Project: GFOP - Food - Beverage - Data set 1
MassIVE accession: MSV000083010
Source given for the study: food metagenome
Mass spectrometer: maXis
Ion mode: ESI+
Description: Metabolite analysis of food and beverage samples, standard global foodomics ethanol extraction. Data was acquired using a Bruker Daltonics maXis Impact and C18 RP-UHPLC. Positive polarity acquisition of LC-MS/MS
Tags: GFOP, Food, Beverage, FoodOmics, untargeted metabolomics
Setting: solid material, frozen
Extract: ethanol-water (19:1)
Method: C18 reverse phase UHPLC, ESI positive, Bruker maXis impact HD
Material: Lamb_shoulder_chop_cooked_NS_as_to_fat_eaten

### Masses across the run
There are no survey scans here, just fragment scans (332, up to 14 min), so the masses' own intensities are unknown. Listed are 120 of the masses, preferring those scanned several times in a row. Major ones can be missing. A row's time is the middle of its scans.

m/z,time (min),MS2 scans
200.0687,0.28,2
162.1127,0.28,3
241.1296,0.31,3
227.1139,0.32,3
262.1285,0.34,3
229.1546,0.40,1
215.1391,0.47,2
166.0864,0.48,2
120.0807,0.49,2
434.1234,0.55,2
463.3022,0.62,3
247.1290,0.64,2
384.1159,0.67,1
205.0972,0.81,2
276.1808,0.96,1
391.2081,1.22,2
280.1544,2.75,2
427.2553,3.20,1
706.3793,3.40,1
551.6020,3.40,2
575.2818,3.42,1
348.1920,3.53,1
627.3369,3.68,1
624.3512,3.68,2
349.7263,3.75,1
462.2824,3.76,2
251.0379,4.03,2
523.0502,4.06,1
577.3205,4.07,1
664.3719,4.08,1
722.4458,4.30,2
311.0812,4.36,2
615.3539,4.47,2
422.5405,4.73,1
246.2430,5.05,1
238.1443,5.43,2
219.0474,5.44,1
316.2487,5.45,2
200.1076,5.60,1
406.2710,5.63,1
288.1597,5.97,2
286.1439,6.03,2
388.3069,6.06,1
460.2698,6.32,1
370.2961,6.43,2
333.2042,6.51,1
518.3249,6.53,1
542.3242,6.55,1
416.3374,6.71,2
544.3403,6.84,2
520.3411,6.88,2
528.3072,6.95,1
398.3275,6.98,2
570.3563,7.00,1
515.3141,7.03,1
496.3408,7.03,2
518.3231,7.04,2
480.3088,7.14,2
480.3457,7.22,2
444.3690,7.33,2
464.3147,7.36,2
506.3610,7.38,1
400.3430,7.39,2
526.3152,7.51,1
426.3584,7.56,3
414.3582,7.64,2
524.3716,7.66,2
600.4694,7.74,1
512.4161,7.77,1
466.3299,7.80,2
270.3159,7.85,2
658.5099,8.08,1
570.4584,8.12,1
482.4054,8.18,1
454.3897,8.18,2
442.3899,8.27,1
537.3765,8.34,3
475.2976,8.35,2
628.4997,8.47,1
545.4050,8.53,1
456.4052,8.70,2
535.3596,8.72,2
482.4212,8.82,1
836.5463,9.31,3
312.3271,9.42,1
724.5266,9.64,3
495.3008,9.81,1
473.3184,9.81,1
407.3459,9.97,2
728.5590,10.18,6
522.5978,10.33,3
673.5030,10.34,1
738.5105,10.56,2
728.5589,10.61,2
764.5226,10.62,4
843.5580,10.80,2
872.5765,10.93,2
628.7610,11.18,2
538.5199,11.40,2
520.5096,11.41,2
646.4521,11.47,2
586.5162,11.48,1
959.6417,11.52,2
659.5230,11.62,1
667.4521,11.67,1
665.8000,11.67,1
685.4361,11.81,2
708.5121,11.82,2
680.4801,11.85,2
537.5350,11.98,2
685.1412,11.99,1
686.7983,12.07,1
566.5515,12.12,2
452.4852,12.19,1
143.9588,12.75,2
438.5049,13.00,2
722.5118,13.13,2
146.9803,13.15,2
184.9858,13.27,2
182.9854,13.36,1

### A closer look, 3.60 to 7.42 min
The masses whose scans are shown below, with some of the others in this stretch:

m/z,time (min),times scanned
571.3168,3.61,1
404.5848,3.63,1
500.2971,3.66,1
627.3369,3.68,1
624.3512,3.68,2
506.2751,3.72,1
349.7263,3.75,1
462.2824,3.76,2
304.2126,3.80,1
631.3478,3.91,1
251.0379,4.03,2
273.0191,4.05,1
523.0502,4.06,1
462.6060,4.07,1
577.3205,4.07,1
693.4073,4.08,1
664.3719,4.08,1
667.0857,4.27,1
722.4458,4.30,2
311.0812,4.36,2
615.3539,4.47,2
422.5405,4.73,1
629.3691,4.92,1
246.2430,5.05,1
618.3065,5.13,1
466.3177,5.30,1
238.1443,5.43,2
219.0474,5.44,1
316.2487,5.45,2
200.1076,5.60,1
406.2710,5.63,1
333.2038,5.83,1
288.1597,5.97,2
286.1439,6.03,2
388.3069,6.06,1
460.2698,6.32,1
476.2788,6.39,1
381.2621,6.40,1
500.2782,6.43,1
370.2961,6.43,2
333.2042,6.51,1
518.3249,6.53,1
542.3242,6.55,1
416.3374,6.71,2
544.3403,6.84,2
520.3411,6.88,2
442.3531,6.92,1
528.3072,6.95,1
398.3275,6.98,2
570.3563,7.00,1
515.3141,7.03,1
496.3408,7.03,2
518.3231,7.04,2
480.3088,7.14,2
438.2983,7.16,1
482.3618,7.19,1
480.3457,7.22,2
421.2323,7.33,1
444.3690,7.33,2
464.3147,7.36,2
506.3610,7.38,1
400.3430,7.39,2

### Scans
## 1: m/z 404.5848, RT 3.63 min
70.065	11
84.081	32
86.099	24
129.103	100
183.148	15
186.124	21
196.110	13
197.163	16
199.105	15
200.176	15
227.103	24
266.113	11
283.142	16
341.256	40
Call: Low-mass fragments fit 129.103 C6H13N2O+, 84.081 C5H10N+, 70.065 C4H8N+.

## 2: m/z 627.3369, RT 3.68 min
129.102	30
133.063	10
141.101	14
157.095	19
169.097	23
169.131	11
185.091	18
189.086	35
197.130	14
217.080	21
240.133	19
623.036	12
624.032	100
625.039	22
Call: Low-mass fragments fit 169.097 C8H13N2O2+, 129.102 C6H13N2O+.

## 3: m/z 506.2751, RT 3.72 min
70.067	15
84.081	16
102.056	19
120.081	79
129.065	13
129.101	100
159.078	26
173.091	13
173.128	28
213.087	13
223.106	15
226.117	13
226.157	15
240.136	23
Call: Low-mass fragments fit 120.081 C8H10N+, 84.081 C5H10N+.

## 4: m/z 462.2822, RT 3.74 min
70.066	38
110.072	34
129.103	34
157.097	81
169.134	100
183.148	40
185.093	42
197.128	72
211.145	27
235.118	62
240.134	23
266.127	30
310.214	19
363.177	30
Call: Low-mass fragments fit 169.134 C9H17N2O+, 157.097 C7H13N2O2+, 129.103 C6H13N2O+.

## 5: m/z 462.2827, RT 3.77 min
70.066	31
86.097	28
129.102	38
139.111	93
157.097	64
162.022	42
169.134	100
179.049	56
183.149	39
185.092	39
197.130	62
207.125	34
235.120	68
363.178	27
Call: Low-mass fragments fit 169.134 C9H17N2O+.

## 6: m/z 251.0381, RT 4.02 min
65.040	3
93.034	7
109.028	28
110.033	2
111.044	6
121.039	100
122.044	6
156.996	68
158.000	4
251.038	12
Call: Bisphenol S, C12H10O4S, [M+H]+, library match (level 2). SMILES O=S(=O)(c1ccc(O)cc1)c1ccc(O)cc1. Belongs to Benzenoids > Benzene and substituted derivatives.
Peak assignments: 93.034 C6H5O+ from *c1ccc(O)cc1; 109.028 C6H5O2+ loss of C6H6O2S; 111.044 C6H7O2+ loss of C6H4O2S; 156.996 C6H5O3S+ from *S(=O)(=O)c1ccc(O)cc1; 251.038 precursor

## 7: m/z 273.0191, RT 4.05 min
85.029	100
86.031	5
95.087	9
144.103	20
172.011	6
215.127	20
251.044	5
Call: Appears at about the same time as scan 6, and the two masses fit one molecule, C12H10O4S, as [M+H]+ there and [M+Na]+ here. [M+Na]+ of C12H10O4S, probably Bisphenol S, O=S(=O)(c1ccc(O)cc1)c1ccc(O)cc1. (p = 0.73). Likely class: Benzene and substituted derivatives. This ion alone may not settle the call.
Peak assignments: 85.029 C4H5O2+ loss of C8H5NaO2S

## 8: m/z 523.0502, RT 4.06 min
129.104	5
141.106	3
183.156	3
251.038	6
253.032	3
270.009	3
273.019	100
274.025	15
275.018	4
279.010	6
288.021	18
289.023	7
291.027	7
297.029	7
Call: Appears at about the same time as scan 6, and the two masses fit one molecule, C12H10O4S, as [M+H]+ there and [2M+Na]+ here. [2M+Na]+ of C12H10O4S, probably Bisphenol S, O=S(=O)(c1ccc(O)cc1)c1ccc(O)cc1. (p = 0.72). Likely class: Benzene and substituted derivatives. This ion alone may not settle the call.
Peak assignments: 279.010 C14H8NaO3S+

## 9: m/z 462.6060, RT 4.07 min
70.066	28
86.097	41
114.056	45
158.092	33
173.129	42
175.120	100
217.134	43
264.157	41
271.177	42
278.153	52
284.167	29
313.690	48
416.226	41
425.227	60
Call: Low-mass fragments fit 173.129 C8H17N2O2+, 158.092 C6H12N3O2+, 114.056 C5H8NO2+, 86.097 C5H12N+.

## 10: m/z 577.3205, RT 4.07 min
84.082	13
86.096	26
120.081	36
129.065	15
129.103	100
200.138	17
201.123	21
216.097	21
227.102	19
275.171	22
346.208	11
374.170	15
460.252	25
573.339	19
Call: Low-mass fragments fit 129.103 C6H13N2O+, 120.081 C8H10N+, 86.096 C5H12N+. Formula candidates: C24H45N6O10+ 0.12.

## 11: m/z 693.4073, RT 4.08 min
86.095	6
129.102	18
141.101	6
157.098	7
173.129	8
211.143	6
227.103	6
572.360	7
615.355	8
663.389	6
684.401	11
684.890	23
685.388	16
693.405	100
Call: Low-mass fragments fit 129.102 C6H13N2O+.

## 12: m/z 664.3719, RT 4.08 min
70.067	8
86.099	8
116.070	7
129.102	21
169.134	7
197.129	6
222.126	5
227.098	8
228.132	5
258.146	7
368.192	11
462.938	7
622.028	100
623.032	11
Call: Low-mass fragments fit 129.102 C6H13N2O+, 116.070 C5H10NO2+.

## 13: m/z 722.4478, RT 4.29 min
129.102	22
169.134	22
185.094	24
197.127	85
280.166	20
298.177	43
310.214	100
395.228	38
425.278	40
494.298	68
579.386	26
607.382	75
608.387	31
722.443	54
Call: Likely formula C35H59N7O9 ([M+H]+, ion C35H60N7O9+). (p = 0.89). Likely class: Polypeptides.
Peak assignments: 129.102 C6H13N2O+; 169.134 C9H17N2O+; 197.127 C8H15N5O+•; 280.166 C14H22N3O3+; 310.214 C16H28N3O3+; 494.298 C24H40N5O6+; 579.386 C29H51N6O6+ loss of C6H9NO3; 607.382 C30H51N6O7+ loss of C5H9NO2; 722.443 precursor

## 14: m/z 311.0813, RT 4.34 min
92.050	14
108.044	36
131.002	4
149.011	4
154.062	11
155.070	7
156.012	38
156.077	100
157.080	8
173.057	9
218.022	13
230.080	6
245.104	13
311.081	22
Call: [M+H]+ of C12H14N4O4S, probably Sulfadimethoxine, COc1cc(NS(=O)(=O)c2ccc(N)cc2)nc(OC)n1. (p = 0.78). Likely class: Benzene and substituted derivatives.
Peak assignments: 92.050 C6H6N+ from *c1ccc(N)cc1; 108.044 C6H6NO+; 155.070 C8H11O3+ loss of C4H4N4OS; 156.012 C6H6NO2S+ from *S(=O)(=O)c1ccc(N)cc1; 156.077 C6H10N3O2+ from *Nc1cc(OC)nc(OC)n1; 245.104 C12H13N4O2+ loss of H2O2S; 311.081 precursor
Ranked candidates for C12H14N4O4S [M+H]+: Sulfadimethoxine, COc1cc(NS(=O)(=O)c2ccc(N)cc2)nc(OC)n1: 0.78; sulphamoprine, COc1cc(OC)nc(NS(=O)(=O)c2ccc(N)cc2)n1: 0.09; Sulfadoxine, COc1ncnc(NS(=O)(=O)c2ccc(N)cc2)c1OC: 0.05; other: 0.08

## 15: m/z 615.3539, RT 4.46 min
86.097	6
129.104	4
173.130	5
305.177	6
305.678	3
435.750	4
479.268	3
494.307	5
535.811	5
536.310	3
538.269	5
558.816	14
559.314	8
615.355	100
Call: No confident match or formula.

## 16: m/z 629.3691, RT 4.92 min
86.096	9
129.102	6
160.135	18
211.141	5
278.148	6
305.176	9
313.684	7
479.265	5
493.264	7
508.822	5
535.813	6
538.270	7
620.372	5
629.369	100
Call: Low-mass fragments fit 129.102 C6H13N2O+.

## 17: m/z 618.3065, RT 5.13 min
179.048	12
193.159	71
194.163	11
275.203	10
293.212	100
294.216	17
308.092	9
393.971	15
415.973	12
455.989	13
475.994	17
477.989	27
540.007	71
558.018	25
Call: Likely formula C28H47N3O10S ([M+H]+, ion C28H48N3O10S+).

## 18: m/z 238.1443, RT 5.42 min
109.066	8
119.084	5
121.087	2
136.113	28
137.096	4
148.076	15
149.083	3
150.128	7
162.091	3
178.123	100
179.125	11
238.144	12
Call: Likely formula C13H19NO3 ([M+H]+, ion C13H20NO3+). (p = 0.86).
Peak assignments: 136.113 C9H14N+ loss of C4H6O3; 148.076 C9H10NO+ loss of C4H10O2; 150.128 C10H16N+ loss of C3H4O3; 178.123 C11H16NO+ loss of C2H4O2; 238.144 precursor

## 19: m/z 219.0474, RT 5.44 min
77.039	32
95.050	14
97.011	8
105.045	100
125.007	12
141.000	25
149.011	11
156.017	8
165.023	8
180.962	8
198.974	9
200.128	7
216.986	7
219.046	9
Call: Neutral losses: C6H6 to 141.000. Low-mass fragments fit 95.050 C6H7O+, 77.039 C6H5+.

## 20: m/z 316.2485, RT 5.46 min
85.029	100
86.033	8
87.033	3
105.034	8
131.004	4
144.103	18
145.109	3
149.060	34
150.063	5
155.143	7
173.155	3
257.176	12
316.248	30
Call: Lipid: CAR 10:0 (C17H33NO4, [M+H]+).
Peak assignments: 85.029 C4H5O2+; 105.034 C7H5O+; 144.103 C7H14NO2+ loss of C10H20O2; 149.060 C9H9O2+; 155.143 C10H19O+ loss of C7H15NO3; 257.176 C14H25O4+ loss of C3H9N; 316.248 precursor

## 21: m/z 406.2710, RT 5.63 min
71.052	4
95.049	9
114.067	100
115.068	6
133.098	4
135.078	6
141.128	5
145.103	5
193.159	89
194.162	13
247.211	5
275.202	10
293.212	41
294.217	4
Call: Formula candidates: C22H36N3O4+ 0.78. The first would be C22H35N3O4 as [M+H]+. Assuming C22H36N3O4+: fragment formulas: 293.212 C18H29O3+, 275.202 C18H27O2+, 193.159 C13H21O+, 141.128 C9H17O+, 133.098 C5H13N2O2+, 114.067 C4H8N3O+, 95.049 C6H7O+.

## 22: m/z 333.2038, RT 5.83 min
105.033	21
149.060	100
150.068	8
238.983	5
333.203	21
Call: Best ion formula, uncertain: C18H30NaO4+. A better scan would help confirm this. (p = 0.69).
Peak assignments: 105.033 C7H5O+; 149.060 C9H9O2+; 333.203 precursor
Ranked candidates for C18H30O4 [M+Na]+: CCCC1OC2OC3(C)CCC4C(C)CCC(C1C)C24OO3: 0.10; CC(=O)OCC1C(OC(C)=O)CCC2C(C)(C)CCCC12C: 0.04; other: 0.86

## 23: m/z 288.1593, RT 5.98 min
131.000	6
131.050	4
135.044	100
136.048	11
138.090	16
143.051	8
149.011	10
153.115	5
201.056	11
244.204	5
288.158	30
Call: Best ion formula, uncertain: C17H22NO3+. A better scan would help confirm this. (p = 0.78).
Peak assignments: 135.044 C8H7O2+ loss of C9H15NO; 288.158 precursor

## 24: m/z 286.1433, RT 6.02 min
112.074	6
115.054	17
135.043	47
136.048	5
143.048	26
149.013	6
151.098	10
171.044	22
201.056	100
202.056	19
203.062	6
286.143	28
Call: Best ion formula, uncertain: C17H20NO3+. A better scan would help confirm this.

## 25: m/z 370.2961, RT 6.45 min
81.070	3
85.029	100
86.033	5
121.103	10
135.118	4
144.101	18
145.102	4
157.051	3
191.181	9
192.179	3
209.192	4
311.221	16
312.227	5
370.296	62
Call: CAR 14:1, C21H39NO4, [M+H]+; acylcarnitine by its class-specific fragments. Double-bond position and branching are not determined.
Peak assignments: 85.029 C4H5O2+; 144.101 C7H14NO2+; 311.221 C18H31O4+ loss of C3H9N; 370.296 precursor

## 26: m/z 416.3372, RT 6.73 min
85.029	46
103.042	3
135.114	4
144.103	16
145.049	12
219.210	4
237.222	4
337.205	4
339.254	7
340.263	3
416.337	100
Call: Fragments are those of a acylcarnitine. Mass fits CAR 16:0;O, C23H45NO5, as [M+H]+.
Peak assignments: 85.029 C4H5O2+; 144.103 C7H14NO2+; 219.210 C16H27+; 237.222 C16H29O+ loss of C7H17NO4; 339.254 C20H35O4+; 416.337 precursor

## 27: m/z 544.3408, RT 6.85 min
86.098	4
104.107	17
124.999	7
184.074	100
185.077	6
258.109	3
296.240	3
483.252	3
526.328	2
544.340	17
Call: Level 3: LPC 20:4 | C28H50NO7P | [M+H]+.
Peak assignments: 104.107 C5H14NO+; 124.999 C2H6O4P+; 184.074 C5H15NO4P+; 544.340 precursor

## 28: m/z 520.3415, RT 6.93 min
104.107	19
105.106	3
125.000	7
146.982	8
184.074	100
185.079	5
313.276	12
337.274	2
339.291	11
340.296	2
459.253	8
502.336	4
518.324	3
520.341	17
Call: A weak lead: LPC 18:2, C26H50NO7P, [M+H]+. (p = 0.54).
Peak assignments: 104.107 C5H14NO+; 125.000 C2H6O4P+; 184.074 C5H15NO4P+; 339.291 C21H39O3+ loss of C5H12NO4P; 520.341 precursor

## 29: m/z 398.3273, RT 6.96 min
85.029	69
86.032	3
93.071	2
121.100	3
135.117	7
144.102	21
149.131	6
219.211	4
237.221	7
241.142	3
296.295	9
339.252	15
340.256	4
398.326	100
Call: Level 3: CAR 16:1 | C23H43NO4 | [M+H]+.
Peak assignments: 85.029 C4H5O2+; 135.117 C10H15+; 144.102 C7H14NO2+; 219.211 C16H27+ loss of C7H17NO4; 237.221 C16H29O+ loss of C7H15NO3; 296.295 C19H38NO+ loss of C4H6O3; 398.326 precursor

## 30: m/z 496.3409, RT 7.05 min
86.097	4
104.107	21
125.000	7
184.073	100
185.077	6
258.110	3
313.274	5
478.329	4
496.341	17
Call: [M+H]+ of LPC 16:0, C24H50NO7P (rule-based lipid annotation).
Peak assignments: 86.097 C5H12N+; 104.107 C5H14NO+; 125.000 C2H6O4P+; 184.073 C5H15NO4P+; 313.274 C19H37O3+ loss of C5H14NO4P; 496.341 precursor

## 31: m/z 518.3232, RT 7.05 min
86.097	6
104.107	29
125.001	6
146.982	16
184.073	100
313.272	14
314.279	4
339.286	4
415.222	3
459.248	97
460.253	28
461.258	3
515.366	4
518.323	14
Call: Elutes with scan 30, and the two masses fit one molecule, C24H50NO7P, as [M+H]+ there and [M+Na]+ here. That would make the ion C24H50NNaO7P+.
Peak assignments: 86.097 C5H12N+; 104.107 C5H14NO+; 146.982 C2H5NaO4P+; 459.248 C21H41NaO7P+ loss of C3H9N; 518.323 precursor

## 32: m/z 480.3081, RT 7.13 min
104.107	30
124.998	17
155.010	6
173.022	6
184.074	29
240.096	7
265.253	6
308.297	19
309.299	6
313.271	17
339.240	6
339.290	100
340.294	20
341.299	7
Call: Ion formula C23H47NO7P+; adduct and structure open. (p = 1.00). Likely class: Glycerophospholipids.
Peak assignments: 104.107 C5H14NO+; 155.010 C3H8O5P+; 173.022 C3H10O6P+; 184.074 C5H15NO4P+; 265.253 C18H33O+; 339.290 C21H39O3+ loss of C2H8NO4P

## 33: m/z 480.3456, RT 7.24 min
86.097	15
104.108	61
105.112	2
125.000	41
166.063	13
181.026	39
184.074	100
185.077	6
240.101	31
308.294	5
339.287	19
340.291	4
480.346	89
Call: Likely formula C24H50NO6P ([M+H]+, ion C24H51NO6P+). (p = 0.99). Likely class: Glycerophospholipids.
Peak assignments: 86.097 C5H12N+; 104.108 C5H14NO+; 125.000 C2H6O4P+; 166.063 C5H13NO3P+; 181.026 C5H10O5P+; 184.074 C5H15NO4P+; 240.101 C8H19NO5P+; 480.346 precursor

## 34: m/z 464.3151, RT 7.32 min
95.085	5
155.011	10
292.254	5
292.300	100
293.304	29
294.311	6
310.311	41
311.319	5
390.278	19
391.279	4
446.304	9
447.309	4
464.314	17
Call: Likely formula C23H46NO6P ([M+H]+, ion C23H47NO6P+). (p = 0.99). Likely class: Glycerophospholipids.
Peak assignments: 95.085 C7H11+; 155.011 C3H8O5P+; 292.300 C20H38N+ loss of C3H9O6P; 310.311 C20H40NO+ loss of C3H7O5P; 390.278 C20H41NO4P+ loss of C3H6O2; 446.304 C23H45NO5P+ loss of H2O; 464.314 precursor
Ranked candidates for C23H46NO6P [M+H]+: CCCCCC=CCC=CCCCCCCCCNCCOP(=O)(O)OCC(O)CO (in silico): 0.14; other: 0.86

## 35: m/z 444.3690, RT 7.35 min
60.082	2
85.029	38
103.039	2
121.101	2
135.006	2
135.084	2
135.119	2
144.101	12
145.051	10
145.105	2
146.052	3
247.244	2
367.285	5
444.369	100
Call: Level 3: CAR 18:0;O | C25H49NO5 | [M+H]+. Only the carbons, unsaturation and extra oxygens of the chain are known.
Peak assignments: 85.029 C4H5O2+; 103.039 C4H7O3+; 121.101 C9H13+; 367.285 C22H39O4+; 444.369 precursor

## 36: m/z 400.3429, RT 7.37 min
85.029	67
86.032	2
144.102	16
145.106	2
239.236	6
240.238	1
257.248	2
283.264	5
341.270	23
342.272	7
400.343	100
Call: Ion formula C23H46NO4+; adduct and structure open. (p = 1.00). Likely class: Fatty Acyls.
Peak assignments: 85.029 C4H5O2+; 144.102 C7H14NO2+; 239.236 C16H31O+ loss of C7H15NO3; 283.264 C18H35O2+ loss of C5H11NO2; 341.270 C20H37O4+ loss of C3H9N; 400.343 precursor

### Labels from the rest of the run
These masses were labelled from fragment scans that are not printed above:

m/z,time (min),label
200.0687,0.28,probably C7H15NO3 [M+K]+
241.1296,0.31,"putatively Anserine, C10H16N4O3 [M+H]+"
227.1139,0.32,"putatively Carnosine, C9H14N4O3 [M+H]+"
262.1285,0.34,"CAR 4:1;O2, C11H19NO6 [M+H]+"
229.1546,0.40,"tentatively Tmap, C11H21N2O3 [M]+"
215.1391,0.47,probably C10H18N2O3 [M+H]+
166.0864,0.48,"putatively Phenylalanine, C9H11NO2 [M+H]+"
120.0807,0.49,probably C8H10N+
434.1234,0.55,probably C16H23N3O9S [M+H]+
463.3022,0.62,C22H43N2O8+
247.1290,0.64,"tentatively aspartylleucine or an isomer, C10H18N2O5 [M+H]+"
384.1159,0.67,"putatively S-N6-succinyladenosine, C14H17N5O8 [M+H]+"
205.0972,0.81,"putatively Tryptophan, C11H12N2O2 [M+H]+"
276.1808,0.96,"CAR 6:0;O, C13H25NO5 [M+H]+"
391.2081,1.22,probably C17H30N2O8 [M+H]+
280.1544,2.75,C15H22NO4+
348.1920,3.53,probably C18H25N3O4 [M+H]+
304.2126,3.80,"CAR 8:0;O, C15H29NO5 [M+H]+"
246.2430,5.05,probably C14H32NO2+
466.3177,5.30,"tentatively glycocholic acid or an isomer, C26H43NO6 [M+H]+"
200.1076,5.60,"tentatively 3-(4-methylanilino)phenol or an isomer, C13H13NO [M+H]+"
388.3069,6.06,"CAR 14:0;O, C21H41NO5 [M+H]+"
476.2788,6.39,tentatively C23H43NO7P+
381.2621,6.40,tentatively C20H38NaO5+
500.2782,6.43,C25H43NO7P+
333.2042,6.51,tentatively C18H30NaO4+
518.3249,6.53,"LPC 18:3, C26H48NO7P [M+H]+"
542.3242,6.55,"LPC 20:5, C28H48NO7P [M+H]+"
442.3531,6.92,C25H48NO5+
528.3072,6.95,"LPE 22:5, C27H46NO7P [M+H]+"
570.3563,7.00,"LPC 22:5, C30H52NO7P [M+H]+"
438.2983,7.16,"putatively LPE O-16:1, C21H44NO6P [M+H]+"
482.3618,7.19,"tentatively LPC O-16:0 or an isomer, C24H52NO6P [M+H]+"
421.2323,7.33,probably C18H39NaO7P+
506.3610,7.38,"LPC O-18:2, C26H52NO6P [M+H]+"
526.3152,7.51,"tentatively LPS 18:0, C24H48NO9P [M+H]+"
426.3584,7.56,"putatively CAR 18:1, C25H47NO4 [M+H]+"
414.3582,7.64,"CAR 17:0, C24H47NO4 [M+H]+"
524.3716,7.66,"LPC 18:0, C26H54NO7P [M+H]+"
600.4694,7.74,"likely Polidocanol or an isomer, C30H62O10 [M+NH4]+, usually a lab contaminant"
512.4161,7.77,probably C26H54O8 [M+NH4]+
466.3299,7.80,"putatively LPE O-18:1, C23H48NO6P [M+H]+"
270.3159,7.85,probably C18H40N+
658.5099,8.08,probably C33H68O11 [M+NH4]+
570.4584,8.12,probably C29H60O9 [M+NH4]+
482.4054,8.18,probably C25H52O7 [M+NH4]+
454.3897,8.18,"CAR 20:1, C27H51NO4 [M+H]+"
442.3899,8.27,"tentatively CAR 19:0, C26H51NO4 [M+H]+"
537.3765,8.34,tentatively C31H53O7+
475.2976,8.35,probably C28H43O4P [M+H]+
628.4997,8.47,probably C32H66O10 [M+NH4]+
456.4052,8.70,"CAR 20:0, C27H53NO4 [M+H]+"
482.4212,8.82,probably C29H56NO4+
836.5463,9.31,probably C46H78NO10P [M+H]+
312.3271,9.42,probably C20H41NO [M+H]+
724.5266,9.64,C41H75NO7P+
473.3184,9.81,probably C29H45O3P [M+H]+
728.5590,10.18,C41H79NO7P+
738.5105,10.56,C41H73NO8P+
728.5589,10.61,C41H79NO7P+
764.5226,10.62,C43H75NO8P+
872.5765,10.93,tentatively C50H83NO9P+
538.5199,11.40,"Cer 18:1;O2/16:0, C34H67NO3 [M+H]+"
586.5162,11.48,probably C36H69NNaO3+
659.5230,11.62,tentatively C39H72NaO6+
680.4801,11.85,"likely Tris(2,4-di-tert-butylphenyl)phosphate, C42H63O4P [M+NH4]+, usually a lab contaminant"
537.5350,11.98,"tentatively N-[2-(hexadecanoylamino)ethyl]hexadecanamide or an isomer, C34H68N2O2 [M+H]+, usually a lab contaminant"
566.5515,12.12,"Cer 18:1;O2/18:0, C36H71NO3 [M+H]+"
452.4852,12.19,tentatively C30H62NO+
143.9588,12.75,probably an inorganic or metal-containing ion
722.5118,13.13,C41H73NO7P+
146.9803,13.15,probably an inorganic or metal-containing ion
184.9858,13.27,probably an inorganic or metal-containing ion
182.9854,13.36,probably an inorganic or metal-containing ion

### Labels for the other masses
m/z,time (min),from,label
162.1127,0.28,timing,probably [M+H]+ of the molecule that gives 200.0687 (C7H15NO3)
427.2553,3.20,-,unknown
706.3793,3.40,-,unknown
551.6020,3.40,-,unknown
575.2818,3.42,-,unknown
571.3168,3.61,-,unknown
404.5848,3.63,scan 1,unknown
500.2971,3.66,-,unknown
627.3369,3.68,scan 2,unknown
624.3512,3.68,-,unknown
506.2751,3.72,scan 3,unknown
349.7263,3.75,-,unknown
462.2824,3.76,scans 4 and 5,unknown
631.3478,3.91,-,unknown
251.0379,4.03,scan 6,"putatively Bisphenol S, C12H10O4S [M+H]+, usually a lab contaminant"
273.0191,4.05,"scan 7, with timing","probably [M+Na]+ of the molecule that gives 251.0379 (putatively Bisphenol S), usually a lab contaminant"
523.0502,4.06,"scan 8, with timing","probably [2M+Na]+ of the molecule that gives 251.0379 (putatively Bisphenol S), usually a lab contaminant"
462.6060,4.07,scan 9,unknown
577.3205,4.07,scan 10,unknown
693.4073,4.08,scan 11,unknown
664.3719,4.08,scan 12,unknown
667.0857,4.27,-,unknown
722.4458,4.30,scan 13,probably C35H59N7O9 [M+H]+
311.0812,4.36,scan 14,"likely Sulfadimethoxine, C12H14N4O4S [M+H]+, often an added standard"
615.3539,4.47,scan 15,unknown
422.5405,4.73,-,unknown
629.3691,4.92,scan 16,unknown
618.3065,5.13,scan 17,probably C28H47N3O10S [M+H]+
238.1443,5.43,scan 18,probably C13H19NO3 [M+H]+
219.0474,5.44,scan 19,unknown
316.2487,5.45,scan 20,"CAR 10:0, C17H33NO4 [M+H]+"
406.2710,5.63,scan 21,unknown
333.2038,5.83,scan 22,tentatively C18H30NaO4+
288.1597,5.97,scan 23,tentatively C17H22NO3+
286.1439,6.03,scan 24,tentatively C17H20NO3+
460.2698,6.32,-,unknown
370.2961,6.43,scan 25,"CAR 14:1, C21H39NO4 [M+H]+"
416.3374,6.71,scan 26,"CAR 16:0;O, C23H45NO5 [M+H]+"
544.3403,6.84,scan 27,"LPC 20:4, C28H50NO7P [M+H]+"
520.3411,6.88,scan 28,"tentatively LPC 18:2, C26H50NO7P [M+H]+"
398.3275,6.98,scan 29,"CAR 16:1, C23H43NO4 [M+H]+"
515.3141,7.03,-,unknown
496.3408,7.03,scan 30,"LPC 16:0, C24H50NO7P [M+H]+"
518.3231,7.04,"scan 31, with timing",probably [M+Na]+ of the molecule that gives 496.3408 (LPC 16:0)
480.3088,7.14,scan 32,C23H47NO7P+
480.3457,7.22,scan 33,probably C24H50NO6P [M+H]+
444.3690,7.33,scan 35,"CAR 18:0;O, C25H49NO5 [M+H]+"
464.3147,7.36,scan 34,probably C23H46NO6P [M+H]+
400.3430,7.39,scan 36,C23H46NO4+
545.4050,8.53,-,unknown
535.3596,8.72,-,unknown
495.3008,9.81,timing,probably [M+Na]+ of the molecule that gives 473.3184 (C29H45O3P)
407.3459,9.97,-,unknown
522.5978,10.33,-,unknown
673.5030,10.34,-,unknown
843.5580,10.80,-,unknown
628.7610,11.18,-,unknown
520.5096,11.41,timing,probably [M+H-H2O]+ of the molecule that gives 538.5199 (Cer 18:1;O2/16:0)
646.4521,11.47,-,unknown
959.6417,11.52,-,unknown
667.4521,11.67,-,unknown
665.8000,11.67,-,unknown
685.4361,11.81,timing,"probably [M+Na]+ of the molecule that gives 680.4801 (likely Tris(2,4-di-tert-butylphenyl)phosphate), usually a lab contaminant"
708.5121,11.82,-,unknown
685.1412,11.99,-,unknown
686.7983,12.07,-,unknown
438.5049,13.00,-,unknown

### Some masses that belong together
- At 0.28 min, 2 masses probably come from one molecule, C7H15NO3: 200.0687 [M+K]+ and 162.1127 [M+H]+.
- At 4.03 min, 3 masses probably come from one molecule, putatively Bisphenol S (C12H10O4S), usually a lab contaminant: 251.0379 [M+H]+, 273.0191 [M+Na]+ and 523.0502 [2M+Na]+.
- At 7.03 min, 2 masses probably come from one molecule, LPC 16:0 (C24H50NO7P): 496.3408 [M+H]+ and 518.3231 [M+Na]+.
- At 9.81 min, 2 masses probably come from one molecule, C29H45O3P: 473.3184 [M+H]+ and 495.3008 [M+Na]+.
- At 11.40 min, 2 masses probably come from one molecule, Cer 18:1;O2/16:0 (C34H67NO3): 538.5199 [M+H]+ and 520.5096 [M+H-H2O]+.
- At 11.85 min, 2 masses probably come from one molecule, likely Tris(2,4-di-tert-butylphenyl)phosphate (C42H63O4P), usually a lab contaminant: 680.4801 [M+NH4]+ and 685.4361 [M+Na]+.